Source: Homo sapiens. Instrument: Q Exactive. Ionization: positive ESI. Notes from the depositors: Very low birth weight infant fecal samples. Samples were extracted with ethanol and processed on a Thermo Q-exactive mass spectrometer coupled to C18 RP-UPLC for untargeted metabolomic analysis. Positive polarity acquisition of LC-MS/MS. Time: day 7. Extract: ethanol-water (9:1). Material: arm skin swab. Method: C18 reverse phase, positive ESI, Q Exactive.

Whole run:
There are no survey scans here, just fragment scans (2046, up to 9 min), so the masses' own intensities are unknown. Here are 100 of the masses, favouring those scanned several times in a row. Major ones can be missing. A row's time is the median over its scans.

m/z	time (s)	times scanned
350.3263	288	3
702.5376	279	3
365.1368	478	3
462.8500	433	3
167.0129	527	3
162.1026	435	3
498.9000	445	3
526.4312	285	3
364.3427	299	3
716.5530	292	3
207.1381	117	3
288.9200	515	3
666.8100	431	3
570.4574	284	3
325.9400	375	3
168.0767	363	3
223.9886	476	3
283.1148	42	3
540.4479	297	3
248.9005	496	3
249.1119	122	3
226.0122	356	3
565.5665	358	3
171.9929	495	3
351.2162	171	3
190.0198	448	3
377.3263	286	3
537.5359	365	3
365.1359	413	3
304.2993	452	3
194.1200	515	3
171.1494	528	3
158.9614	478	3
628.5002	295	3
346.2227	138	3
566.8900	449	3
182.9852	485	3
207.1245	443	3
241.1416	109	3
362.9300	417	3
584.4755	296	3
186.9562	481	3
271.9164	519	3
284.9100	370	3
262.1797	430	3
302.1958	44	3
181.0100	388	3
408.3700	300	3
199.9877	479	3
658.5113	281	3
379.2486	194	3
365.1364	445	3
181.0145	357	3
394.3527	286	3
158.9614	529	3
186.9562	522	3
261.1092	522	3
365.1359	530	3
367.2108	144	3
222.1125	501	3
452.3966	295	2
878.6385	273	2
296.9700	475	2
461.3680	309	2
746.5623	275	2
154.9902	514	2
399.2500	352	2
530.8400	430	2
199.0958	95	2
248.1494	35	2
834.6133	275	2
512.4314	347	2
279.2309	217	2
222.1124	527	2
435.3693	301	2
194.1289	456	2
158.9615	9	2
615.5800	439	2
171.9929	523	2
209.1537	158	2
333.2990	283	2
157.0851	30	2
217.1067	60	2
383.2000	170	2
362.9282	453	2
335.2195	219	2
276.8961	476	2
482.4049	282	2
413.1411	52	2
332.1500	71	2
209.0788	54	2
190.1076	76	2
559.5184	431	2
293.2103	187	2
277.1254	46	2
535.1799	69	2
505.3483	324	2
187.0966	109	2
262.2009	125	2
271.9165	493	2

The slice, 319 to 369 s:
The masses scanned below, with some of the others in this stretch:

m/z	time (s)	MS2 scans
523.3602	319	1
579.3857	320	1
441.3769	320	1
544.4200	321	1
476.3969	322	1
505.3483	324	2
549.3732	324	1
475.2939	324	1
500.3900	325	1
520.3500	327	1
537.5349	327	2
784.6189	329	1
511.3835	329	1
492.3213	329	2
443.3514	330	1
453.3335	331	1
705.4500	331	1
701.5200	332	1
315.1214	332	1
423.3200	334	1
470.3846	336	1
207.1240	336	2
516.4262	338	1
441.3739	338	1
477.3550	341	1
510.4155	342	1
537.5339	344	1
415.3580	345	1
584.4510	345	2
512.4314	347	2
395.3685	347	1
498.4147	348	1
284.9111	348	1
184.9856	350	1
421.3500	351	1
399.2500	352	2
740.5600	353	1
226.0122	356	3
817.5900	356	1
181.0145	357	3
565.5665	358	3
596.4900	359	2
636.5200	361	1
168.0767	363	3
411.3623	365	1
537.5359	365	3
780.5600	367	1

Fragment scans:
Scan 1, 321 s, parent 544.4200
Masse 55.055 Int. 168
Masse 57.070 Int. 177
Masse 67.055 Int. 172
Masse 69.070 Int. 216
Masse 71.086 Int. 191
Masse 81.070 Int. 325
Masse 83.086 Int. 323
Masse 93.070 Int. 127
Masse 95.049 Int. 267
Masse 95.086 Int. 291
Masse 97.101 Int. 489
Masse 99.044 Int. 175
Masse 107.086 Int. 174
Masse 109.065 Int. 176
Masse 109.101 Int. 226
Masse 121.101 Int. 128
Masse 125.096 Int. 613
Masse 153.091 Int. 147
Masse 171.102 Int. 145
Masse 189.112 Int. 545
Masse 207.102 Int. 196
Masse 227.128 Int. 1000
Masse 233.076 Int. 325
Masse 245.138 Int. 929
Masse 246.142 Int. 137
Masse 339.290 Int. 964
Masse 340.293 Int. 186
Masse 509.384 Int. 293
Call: Ion formula probably C30H58NO7+.
Assigned peaks:
- 55.055: C4H7+
- 57.070: C4H9+
- 67.055: C5H7+
- 69.070: C5H9+
- 71.086: C5H11+
- 81.070: C6H9+
- 83.086: C6H11+
- 93.070: C7H9+
- 95.049: C6H7O+
- 95.086: C7H11+
- 97.101: C7H13+
- 99.044: C5H7O2+
- 107.086: C8H11+
- 109.065: C7H9O+
- 109.101: C8H13+
- 121.101: C9H13+
- 153.091: C9H13O2+
- 171.102: C9H15O3+
- 189.112: C9H17O4+
- 207.102: C12H15O3+
- 227.128: C12H19O4+
- 245.138: C12H21O5+
- 339.290: C21H39O3+
- 509.384: C30H53O6+ loss of H2O + NH3

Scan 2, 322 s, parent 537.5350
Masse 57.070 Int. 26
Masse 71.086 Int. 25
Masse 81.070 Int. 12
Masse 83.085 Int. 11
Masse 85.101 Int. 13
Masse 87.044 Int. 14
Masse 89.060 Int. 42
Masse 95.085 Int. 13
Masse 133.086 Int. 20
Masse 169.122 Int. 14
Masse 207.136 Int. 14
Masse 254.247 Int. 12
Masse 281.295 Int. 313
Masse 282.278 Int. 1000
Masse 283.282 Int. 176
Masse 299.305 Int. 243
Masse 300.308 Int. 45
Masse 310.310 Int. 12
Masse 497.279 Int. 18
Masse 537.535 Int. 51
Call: [M+H]+ of C34H68N2O2; a weak lead is N-[2-(hexadecanoylamino)ethyl]hexadecanamide, CCCCCCCCCCCCCCCC(=O)NCCNC(=O)CCCCCCCCCCCCCCC or something close to it. Estimated probability 0.68. Class: Fatty Acyls.
Assigned peaks:
- 281.295: C18H37N2+
- 282.278: C18H36NO+
- 299.305: C18H39N2O+
- 537.535: precursor

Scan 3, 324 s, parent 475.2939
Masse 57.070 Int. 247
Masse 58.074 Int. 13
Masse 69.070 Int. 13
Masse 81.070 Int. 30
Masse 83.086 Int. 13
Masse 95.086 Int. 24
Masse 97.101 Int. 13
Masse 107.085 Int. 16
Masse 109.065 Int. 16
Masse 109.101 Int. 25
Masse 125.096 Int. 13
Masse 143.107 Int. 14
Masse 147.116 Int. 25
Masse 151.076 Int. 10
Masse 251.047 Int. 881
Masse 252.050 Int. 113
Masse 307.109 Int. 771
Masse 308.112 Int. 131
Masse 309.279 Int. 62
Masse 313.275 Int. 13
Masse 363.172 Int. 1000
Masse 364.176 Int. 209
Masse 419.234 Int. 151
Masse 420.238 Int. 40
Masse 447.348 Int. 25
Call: Tentatively bis(2,4-ditert-butylphenyl) hydrogen phosphate, CC(C)(C)c1ccc(OP(=O)(O)Oc2ccc(C(C)(C)C)cc2C(C)(C)C)c(C(C)(C)C)c1 (C28H43O4P, [M+H]+). Estimated probability 0.56.
Assigned peaks:
- 57.070: C4H9+
- 251.047: C12H12O4P+
- 307.109: C16H20O4P+ loss of C12H24
- 363.172: C20H28O4P+ loss of C8H16
- 419.234: C24H36O4P+ loss of C4H8
Ranked candidates for C28H43O4P [M+H]+:
- bis(2,4-ditert-butylphenyl) hydrogen phosphate, CC(C)(C)c1ccc(OP(=O)(O)Oc2ccc(C(C)(C)C)cc2C(C)(C)C)c(C(C)(C)C)c1, p=56%
- other, p=44%

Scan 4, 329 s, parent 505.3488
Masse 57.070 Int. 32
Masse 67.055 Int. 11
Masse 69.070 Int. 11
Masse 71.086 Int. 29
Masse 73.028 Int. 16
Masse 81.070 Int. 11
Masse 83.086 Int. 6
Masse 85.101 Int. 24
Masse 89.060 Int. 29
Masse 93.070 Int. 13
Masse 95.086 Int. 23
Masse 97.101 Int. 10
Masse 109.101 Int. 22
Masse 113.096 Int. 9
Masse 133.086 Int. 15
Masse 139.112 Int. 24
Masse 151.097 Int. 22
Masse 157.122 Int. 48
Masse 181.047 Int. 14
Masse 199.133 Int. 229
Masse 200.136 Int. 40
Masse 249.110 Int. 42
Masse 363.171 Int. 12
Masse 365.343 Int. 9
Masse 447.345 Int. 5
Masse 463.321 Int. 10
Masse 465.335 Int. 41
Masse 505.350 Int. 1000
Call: Ion C28H50NaO6+, likely [M+Na]+ of C28H50O6; structure open. This ion alone may not settle the call. Estimated probability 0.70.
Assigned peaks:
- 57.070: C4H9+
- 67.055: C5H7+
- 69.070: C5H9+
- 71.086: C5H11+
- 73.028: C3H5O2+
- 81.070: C6H9+
- 85.101: C6H13+
- 93.070: C7H9+
- 95.086: C7H11+
- 97.101: C7H13+
- 109.101: C8H13+
- 113.096: C7H13O+
- 139.112: C9H15O+
- 151.097: C6H15O4+
- 157.122: C9H17O2+
- 181.047: C7H10NaO4+
- 199.133: C11H19O3+
- 249.110: C12H18NaO4+
- 505.350: precursor

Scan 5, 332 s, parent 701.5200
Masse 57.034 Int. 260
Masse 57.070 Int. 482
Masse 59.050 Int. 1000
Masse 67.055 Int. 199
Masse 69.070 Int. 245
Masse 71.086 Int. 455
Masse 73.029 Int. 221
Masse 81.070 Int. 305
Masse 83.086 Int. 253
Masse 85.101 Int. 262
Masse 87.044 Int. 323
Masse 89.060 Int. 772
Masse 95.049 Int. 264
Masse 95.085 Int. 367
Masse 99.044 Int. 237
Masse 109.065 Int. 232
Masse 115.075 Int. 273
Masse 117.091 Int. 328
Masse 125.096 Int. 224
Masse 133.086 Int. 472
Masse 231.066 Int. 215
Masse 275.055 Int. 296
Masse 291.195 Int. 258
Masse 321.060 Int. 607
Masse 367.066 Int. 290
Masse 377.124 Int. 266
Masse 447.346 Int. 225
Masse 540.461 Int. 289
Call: Small ions: 117.091 C6H13O2+, 115.075 C6H11O2+, 109.065 C7H9O+, 99.044 C5H7O2+, 95.085 C7H11+, 89.060 C4H9O2+, 87.044 C4H7O2+, 85.101 C6H13+, 83.086 C6H11+, 81.070 C6H9+, 73.029 C3H5O2+, 71.086 C5H11+, 69.070 C5H9+, 67.055 C5H7+, 59.050 C3H7O+, 57.070 C4H9+, 57.034 C3H5O+. Often a marker: 89.060 (polyethylene glycol unit); isomers are possible.

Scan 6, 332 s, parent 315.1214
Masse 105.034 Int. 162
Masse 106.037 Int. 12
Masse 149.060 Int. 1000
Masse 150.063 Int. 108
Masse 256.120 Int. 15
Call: Likely Diethylene glycol dibenzoate, O=C(OCCOCCOC(=O)c1ccccc1)c1ccccc1 (C18H18O5, [M+H]+). Estimated probability 0.84.
Assigned peaks:
- 105.034: C7H5O+ benzoyl
- 149.060: C9H9O2+ loss of C9H10O3
Ranked candidates for C18H18O5 [M+H]+:
- Diethylene glycol dibenzoate, O=C(OCCOCCOC(=O)c1ccccc1)c1ccccc1, p=84%
- other, p=16%

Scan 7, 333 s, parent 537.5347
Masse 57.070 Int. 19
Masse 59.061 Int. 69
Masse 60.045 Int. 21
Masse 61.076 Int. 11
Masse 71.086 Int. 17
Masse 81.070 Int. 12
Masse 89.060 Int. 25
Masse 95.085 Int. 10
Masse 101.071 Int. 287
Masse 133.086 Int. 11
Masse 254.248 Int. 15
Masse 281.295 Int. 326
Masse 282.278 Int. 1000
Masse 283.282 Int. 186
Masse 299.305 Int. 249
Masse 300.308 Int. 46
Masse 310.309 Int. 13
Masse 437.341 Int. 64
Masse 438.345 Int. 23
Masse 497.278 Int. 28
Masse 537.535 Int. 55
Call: [M+H]+ of C34H68N2O2; a weak lead is N-[2-(hexadecanoylamino)ethyl]hexadecanamide, CCCCCCCCCCCCCCCC(=O)NCCNC(=O)CCCCCCCCCCCCCCC or something close to it. Estimated probability 0.66. Class: Fatty Acyls.
Assigned peaks:
- 59.061: C2H7N2+
- 101.071: C4H9N2O+
- 281.295: C18H37N2+
- 282.278: C18H36NO+
- 299.305: C18H39N2O+
- 537.535: precursor

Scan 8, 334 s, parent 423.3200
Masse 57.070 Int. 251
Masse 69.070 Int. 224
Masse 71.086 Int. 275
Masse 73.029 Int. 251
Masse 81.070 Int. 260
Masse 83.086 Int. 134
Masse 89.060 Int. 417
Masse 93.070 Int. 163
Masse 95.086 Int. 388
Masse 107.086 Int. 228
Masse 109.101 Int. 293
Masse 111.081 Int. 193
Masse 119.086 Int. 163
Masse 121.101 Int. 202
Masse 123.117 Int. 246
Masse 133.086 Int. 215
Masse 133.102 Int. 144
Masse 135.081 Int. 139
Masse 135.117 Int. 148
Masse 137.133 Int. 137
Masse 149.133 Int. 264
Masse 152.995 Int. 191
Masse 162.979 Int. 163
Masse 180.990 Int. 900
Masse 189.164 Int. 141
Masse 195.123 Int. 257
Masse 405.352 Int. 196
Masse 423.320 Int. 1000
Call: Small ions: 149.133 C11H17+, 137.133 C10H17+, 135.117 C10H15+, 135.081 C9H11O+, 133.102 C10H13+, 123.117 C9H15+, 121.101 C9H13+, 119.086 C9H11+, 111.081 C7H11O+, 109.101 C8H13+, 107.086 C8H11+, 95.086 C7H11+, 93.070 C7H9+, 89.060 C4H9O2+, 83.086 C6H11+, 81.070 C6H9+, 73.029 C3H5O2+, 71.086 C5H11+, 69.070 C5H9+, 57.070 C4H9+. Often a marker: 89.060 (polyethylene glycol unit); isomers are possible.

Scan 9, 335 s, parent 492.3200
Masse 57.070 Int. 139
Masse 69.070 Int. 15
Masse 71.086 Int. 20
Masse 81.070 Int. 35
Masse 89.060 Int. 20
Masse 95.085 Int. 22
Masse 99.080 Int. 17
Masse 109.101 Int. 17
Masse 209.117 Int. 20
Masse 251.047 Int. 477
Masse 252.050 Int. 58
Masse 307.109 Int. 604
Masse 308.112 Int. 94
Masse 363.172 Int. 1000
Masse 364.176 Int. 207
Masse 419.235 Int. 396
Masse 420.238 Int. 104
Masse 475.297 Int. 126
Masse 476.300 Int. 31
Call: Comes out with scan 3, and the two masses fit one molecule, C28H43O4P, as [M+H]+ there and [M+NH4]+ here. Tentatively bis(2,4-ditert-butylphenyl) hydrogen phosphate, CC(C)(C)c1ccc(OP(=O)(O)Oc2ccc(C(C)(C)C)cc2C(C)(C)C)c(C(C)(C)C)c1 (C28H43O4P, [M+NH4]+). Estimated probability 0.64. Class: Organic phosphoric acids and derivatives.
Assigned peaks:
- 57.070: C4H9+
- 251.047: C12H12O4P+
- 307.109: C16H20O4P+ loss of C12H27N
- 363.172: C20H28O4P+ loss of C8H19N
- 419.235: C24H36O4P+ loss of C4H11N
- 475.297: C28H44O4P+ loss of NH3
Ranked candidates for C28H43O4P [M+NH4]+:
- bis(2,4-ditert-butylphenyl) hydrogen phosphate, CC(C)(C)c1ccc(OP(=O)(O)Oc2ccc(C(C)(C)C)cc2C(C)(C)C)c(C(C)(C)C)c1, p=64%
- bis(2,6-ditert-butylphenyl) hydrogen phosphate, CC(C)(C)c1cccc(C(C)(C)C)c1OP(=O)(O)Oc1c(C(C)(C)C)cccc1C(C)(C)C, p=4%
- bis(3,5-ditert-butylphenyl) hydrogen phosphate, CC(C)(C)c1cc(OP(=O)(O)Oc2cc(C(C)(C)C)cc(C(C)(C)C)c2)cc(C(C)(C)C)c1, p=3%
- other, p=29%

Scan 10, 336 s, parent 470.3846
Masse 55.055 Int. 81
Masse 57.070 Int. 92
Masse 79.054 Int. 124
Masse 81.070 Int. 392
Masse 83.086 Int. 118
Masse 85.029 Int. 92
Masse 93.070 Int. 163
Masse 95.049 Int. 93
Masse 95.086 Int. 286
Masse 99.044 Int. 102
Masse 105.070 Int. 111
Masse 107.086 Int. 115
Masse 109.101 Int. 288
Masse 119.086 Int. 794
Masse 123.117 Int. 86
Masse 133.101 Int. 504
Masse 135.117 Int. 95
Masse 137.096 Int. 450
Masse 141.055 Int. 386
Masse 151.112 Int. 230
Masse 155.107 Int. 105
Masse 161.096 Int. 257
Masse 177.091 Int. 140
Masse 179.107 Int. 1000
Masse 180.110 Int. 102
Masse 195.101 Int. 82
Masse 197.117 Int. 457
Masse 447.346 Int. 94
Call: Ion C27H52NO5+, likely [M+NH4]+ of C27H48O5; structure open. Estimated probability 0.76.
Assigned peaks:
- 55.055: C4H7+
- 57.070: C4H9+
- 79.054: C6H7+
- 81.070: C6H9+
- 83.086: C6H11+
- 85.029: C4H5O2+
- 93.070: C7H9+
- 95.049: C6H7O+
- 95.086: C7H11+
- 99.044: C5H7O2+
- 105.070: C8H9+
- 107.086: C8H11+
- 109.101: C8H13+
- 119.086: C9H11+
- 123.117: C9H15+
- 133.101: C10H13+
- 135.117: C10H15+
- 137.096: C9H13O+
- 141.055: C7H9O3+
- 151.112: C10H15O+
- 155.107: C9H15O2+
- 161.096: C11H13O+
- 177.091: C11H13O2+
- 179.107: C11H15O2+
- 195.101: C11H15O3+
- 197.117: C11H17O3+

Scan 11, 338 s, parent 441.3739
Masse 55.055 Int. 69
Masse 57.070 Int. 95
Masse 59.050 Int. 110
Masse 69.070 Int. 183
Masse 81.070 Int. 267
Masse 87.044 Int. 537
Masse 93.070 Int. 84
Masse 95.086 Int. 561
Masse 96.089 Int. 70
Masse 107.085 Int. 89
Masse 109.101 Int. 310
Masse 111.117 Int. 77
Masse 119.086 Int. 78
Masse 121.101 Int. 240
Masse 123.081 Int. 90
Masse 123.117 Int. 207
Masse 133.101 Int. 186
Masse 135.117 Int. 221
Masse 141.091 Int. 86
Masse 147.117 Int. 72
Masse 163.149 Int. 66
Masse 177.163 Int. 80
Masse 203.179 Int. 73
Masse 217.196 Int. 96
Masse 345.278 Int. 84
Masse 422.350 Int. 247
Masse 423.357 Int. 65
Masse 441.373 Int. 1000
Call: Ion C30H49O2+, likely [M+H]+ of C30H48O2; structure open. A better scan would help confirm this. Estimated probability 0.70.
Assigned peaks:
- 55.055: C4H7+
- 57.070: C4H9+
- 59.050: C3H7O+
- 69.070: C5H9+
- 81.070: C6H9+
- 87.044: C4H7O2+
- 93.070: C7H9+
- 95.086: C7H11+
- 107.085: C8H11+
- 109.101: C8H13+
- 111.117: C8H15+
- 119.086: C9H11+
- 121.101: C9H13+
- 123.117: C9H15+
- 133.101: C10H13+
- 135.117: C10H15+
- 141.091: C8H13O2+
- 147.117: C11H15+
- 163.149: C12H19+
- 177.163: C13H21+
- 203.179: C15H23+
- 217.196: C16H25+
- 345.278: C23H37O2+ loss of C7H12
- 441.373: precursor
Ranked candidates for C30H48O2 [M+H]+:
- 11-oxo-beta-amyrin, CC1(C)CCC2(C)CCC3(C)C(=CC(=O)C4C5(C)CCC(O)C(C)(C)C5CCC43C)C2C1, p=4%
- 11-oxo-alpha-amyrin, CC1CCC2(C)CCC3(C)C(=CC(=O)C4C5(C)CCC(O)C(C)(C)C5CCC43C)C2C1C, p=4%
- CC=CC=CC=CC=CC=CC=CCOC(=O)CCCCCCCCCCCCCCC, p=3%
- other, p=89%

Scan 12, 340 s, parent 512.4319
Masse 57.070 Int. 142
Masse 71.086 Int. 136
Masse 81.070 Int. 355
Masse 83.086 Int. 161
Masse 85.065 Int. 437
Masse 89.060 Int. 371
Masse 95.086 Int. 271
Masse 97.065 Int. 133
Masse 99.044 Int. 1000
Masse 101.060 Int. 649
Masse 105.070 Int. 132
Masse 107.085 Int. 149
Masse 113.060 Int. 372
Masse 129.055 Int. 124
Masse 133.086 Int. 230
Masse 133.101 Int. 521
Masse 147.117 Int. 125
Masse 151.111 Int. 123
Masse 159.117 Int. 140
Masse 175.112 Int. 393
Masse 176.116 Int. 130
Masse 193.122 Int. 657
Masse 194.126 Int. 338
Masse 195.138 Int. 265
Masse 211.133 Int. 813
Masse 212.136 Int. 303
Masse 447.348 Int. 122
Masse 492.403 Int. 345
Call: Ion C30H58NO5+, likely [M+NH4]+ of C30H54O5; structure open. A better scan would help confirm this. Estimated probability 0.72.
Assigned peaks:
- 57.070: C4H9+
- 71.086: C5H11+
- 81.070: C6H9+
- 83.086: C6H11+
- 85.065: C5H9O+
- 95.086: C7H11+
- 97.065: C6H9O+
- 99.044: C5H7O2+
- 101.060: C5H9O2+
- 105.070: C8H9+
- 107.085: C8H11+
- 113.060: C6H9O2+
- 129.055: C6H9O3+
- 133.101: C10H13+
- 147.117: C11H15+
- 151.111: C10H15O+
- 159.117: C12H15+
- 175.112: C12H15O+
- 193.122: C12H17O2+
- 195.138: C12H19O2+
- 211.133: C12H19O3+

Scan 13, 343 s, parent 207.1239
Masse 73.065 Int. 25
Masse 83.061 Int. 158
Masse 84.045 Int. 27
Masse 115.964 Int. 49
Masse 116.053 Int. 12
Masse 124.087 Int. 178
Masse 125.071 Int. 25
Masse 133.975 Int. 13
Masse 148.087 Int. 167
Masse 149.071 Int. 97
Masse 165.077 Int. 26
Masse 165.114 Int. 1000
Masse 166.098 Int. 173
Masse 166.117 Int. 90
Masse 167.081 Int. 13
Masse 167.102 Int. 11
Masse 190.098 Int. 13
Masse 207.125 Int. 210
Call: Ion C10H15N4O+, likely [M+H]+ of C10H14N4O; structure open. Estimated probability 0.80.
Assigned peaks:
- 83.061: C4H7N2+ loss of C6H8N2O
- 124.087: C6H10N3+ loss of C4H5NO
- 148.087: C8H10N3+ loss of C2H5NO
- 149.071: C8H9N2O+ loss of C2H6N2
- 165.114: C8H13N4+ loss of C2H2O
- 166.098: C8H12N3O+ loss of C2H3N
- 207.125: precursor

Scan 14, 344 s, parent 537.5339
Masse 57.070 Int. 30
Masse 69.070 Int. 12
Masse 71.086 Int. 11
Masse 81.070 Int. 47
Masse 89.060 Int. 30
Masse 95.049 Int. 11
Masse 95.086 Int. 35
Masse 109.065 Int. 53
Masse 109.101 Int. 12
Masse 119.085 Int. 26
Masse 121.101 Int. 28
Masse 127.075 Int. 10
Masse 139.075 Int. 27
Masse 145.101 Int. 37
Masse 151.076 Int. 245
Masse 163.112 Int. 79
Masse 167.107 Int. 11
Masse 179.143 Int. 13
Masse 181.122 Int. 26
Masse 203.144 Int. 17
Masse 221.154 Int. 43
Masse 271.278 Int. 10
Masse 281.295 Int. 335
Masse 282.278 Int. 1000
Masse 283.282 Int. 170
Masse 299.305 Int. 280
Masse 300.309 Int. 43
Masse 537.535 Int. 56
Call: [M+H]+ of C34H68N2O2; a weak lead is N-[2-(hexadecanoylamino)ethyl]hexadecanamide, CCCCCCCCCCCCCCCC(=O)NCCNC(=O)CCCCCCCCCCCCCCC or something close to it. Estimated probability 0.65. Class: Fatty Acyls.
Assigned peaks:
- 81.070: C6H9+
- 109.065: C7H9O+
- 151.076: C9H11O2+
- 163.112: C11H15O+
- 221.154: C14H21O2+
- 281.295: C18H37N2+
- 282.278: C18H36NO+
- 299.305: C18H39N2O+
- 537.535: precursor

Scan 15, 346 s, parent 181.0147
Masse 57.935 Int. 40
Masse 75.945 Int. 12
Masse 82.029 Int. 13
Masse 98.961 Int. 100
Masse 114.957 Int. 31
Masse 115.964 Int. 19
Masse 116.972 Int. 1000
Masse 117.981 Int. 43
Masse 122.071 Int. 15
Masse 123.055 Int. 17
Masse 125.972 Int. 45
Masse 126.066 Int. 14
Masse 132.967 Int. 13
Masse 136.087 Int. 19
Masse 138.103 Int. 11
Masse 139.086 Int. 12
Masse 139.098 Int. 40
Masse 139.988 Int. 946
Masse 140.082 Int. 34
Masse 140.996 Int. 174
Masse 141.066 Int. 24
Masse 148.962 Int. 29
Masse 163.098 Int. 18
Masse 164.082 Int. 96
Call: Probably not a sample metabolite as such: nickel adduct ion, NiC6H9N3+. Estimated probability 0.54.

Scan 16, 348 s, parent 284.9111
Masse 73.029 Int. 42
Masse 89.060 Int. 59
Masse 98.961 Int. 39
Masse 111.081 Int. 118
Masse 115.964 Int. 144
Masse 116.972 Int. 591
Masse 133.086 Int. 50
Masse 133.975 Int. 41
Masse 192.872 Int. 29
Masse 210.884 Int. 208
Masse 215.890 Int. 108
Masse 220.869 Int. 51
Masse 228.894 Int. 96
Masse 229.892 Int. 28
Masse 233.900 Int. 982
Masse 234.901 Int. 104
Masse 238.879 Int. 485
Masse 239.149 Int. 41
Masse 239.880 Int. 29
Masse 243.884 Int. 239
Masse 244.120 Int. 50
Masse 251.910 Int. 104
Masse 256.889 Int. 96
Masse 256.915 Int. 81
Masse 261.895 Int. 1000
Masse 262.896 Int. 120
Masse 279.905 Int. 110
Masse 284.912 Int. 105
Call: Likely inorganic or metal-containing ion. Estimated probability 0.80.

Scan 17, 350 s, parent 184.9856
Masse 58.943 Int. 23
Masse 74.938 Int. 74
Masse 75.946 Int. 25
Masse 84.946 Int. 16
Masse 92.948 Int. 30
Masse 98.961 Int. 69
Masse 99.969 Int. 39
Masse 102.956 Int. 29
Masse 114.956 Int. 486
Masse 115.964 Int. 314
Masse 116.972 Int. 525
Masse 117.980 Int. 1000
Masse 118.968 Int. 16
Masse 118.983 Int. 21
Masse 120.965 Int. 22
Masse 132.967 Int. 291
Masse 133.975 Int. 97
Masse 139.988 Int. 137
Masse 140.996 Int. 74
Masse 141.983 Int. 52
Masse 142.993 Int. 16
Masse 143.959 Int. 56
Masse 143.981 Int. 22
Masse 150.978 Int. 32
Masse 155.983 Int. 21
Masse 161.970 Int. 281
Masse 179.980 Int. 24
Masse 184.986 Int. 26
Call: Likely inorganic or metal-containing ion. Estimated probability 0.80.

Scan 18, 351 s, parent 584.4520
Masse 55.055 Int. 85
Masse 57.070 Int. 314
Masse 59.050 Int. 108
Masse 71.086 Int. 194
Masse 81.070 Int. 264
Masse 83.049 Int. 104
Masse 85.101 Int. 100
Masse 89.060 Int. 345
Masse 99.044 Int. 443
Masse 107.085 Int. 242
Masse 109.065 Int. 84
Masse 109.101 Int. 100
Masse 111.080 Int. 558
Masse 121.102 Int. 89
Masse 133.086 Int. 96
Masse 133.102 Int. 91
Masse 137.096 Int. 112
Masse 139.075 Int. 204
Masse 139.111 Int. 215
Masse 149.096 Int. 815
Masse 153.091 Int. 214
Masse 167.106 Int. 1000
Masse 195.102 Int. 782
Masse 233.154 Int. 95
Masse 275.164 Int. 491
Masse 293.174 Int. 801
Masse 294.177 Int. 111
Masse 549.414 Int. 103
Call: Ion formula probably C33H62NO7+. Estimated probability 0.88.
Assigned peaks:
- 55.055: C4H7+
- 57.070: C4H9+
- 59.050: C3H7O+
- 71.086: C5H11+
- 81.070: C6H9+
- 83.049: C5H7O+
- 85.101: C6H13+
- 99.044: C5H7O2+
- 107.085: C8H11+
- 109.065: C7H9O+
- 109.101: C8H13+
- 111.080: C7H11O+
- 121.102: C9H13+
- 133.102: C10H13+
- 137.096: C9H13O+
- 139.075: C8H11O2+
- 139.111: C9H15O+
- 149.096: C10H13O+
- 153.091: C9H13O2+
- 167.106: C10H15O2+
- 195.102: C11H15O3+
- 233.154: C15H21O2+
- 275.164: C17H23O3+
- 293.174: C17H25O4+
- 549.414: C33H57O6+ loss of H2O + NH3

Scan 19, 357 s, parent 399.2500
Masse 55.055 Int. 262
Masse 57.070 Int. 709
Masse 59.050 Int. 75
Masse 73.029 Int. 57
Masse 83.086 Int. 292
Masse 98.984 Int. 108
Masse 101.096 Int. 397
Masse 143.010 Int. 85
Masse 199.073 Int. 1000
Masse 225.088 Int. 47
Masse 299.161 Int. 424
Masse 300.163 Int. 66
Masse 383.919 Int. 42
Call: Tri(butoxyethyl)phosphate, CCCCOCCOP(=O)(OCCOCCCC)OCCOCCCC; C18H39O7P, [M+H]+. No standard was run. Estimated probability 0.97.
Assigned peaks:
- 55.055: C4H7+
- 57.070: C4H9+
- 59.050: C3H7O+
- 73.029: C3H5O2+
- 83.086: C6H11+
- 98.984: H4O4P+
- 101.096: C6H13O+
- 143.010: C2H8O5P+
- 199.073: C6H16O5P+
- 225.088: C8H18O5P+ loss of C10H22O2
- 299.161: C12H28O6P+ loss of C6H12O
Ranked candidates for C18H39O7P [M+H]+:
- Tri(butoxyethyl)phosphate, CCCCOCCOP(=O)(OCCOCCCC)OCCOCCCC, p=97%
- other, p=3%

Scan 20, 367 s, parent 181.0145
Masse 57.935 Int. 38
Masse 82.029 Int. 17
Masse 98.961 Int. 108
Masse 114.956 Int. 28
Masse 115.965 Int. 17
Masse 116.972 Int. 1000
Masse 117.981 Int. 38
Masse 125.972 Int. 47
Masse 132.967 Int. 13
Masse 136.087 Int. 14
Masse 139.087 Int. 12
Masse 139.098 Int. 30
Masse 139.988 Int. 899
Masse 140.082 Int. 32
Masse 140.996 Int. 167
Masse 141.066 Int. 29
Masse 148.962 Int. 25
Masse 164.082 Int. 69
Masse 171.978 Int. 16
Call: Likely inorganic or metal-containing ion. Estimated probability 0.80.

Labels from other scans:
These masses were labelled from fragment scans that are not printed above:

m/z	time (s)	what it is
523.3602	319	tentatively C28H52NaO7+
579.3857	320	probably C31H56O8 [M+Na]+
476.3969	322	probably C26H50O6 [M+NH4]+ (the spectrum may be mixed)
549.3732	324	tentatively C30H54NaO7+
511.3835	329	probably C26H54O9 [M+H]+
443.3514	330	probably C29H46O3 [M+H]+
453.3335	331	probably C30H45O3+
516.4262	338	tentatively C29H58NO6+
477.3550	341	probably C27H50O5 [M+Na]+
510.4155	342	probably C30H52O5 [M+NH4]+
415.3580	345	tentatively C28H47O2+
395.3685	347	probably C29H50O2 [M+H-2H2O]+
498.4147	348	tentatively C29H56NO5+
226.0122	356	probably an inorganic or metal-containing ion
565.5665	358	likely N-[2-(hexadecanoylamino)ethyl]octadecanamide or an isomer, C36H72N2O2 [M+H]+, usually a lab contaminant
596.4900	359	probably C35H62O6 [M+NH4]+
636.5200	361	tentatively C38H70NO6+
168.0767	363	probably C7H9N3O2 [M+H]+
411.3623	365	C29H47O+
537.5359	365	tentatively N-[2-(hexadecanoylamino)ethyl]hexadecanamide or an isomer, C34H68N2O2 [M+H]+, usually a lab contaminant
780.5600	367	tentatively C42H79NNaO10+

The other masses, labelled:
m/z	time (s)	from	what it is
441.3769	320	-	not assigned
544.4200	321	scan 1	tentatively C30H58NO7+
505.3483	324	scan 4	probably C28H50O6 [M+Na]+
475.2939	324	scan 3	tentatively bis(2,4-ditert-butylphenyl) hydrogen phosphate, C28H43O4P [M+H]+, usually a lab contaminant
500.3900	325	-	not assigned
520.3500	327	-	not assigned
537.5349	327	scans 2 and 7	tentatively N-[2-(hexadecanoylamino)ethyl]hexadecanamide or an isomer, C34H68N2O2 [M+H]+, usually a lab contaminant
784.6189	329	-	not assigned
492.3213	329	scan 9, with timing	probably [M+NH4]+ of the molecule that gives 475.2939 (C28H43O4P), usually a lab contaminant
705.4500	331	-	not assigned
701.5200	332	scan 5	not assigned
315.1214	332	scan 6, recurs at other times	likely Diethylene glycol dibenzoate, C18H18O5 [M+H]+, usually a lab contaminant (perhaps background, or a peak's tail)
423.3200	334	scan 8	not assigned
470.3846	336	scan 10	probably C27H48O5 [M+NH4]+
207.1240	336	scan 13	probably C10H14N4O [M+H]+
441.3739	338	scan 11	probably C30H48O2 [M+H]+
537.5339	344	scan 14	tentatively N-[2-(hexadecanoylamino)ethyl]hexadecanamide or an isomer, C34H68N2O2 [M+H]+, usually a lab contaminant
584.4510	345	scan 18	tentatively C33H62NO7+
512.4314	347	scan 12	probably C30H54O5 [M+NH4]+
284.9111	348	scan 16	probably an inorganic or metal-containing ion
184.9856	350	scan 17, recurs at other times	probably an inorganic or metal-containing ion (perhaps background, or a peak's tail)
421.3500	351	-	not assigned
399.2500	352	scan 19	Tri(butoxyethyl)phosphate, C18H39O7P [M+H]+, usually a lab contaminant
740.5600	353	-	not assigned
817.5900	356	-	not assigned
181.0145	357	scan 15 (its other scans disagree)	probably a nickel adduct ion

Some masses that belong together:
- At 324 s, 2 masses probably come from one molecule, tentatively bis(2,4-ditert-butylphenyl) hydrogen phosphate (C28H43O4P), usually a lab contaminant: 475.2939 [M+H]+ and 492.3213 [M+NH4]+.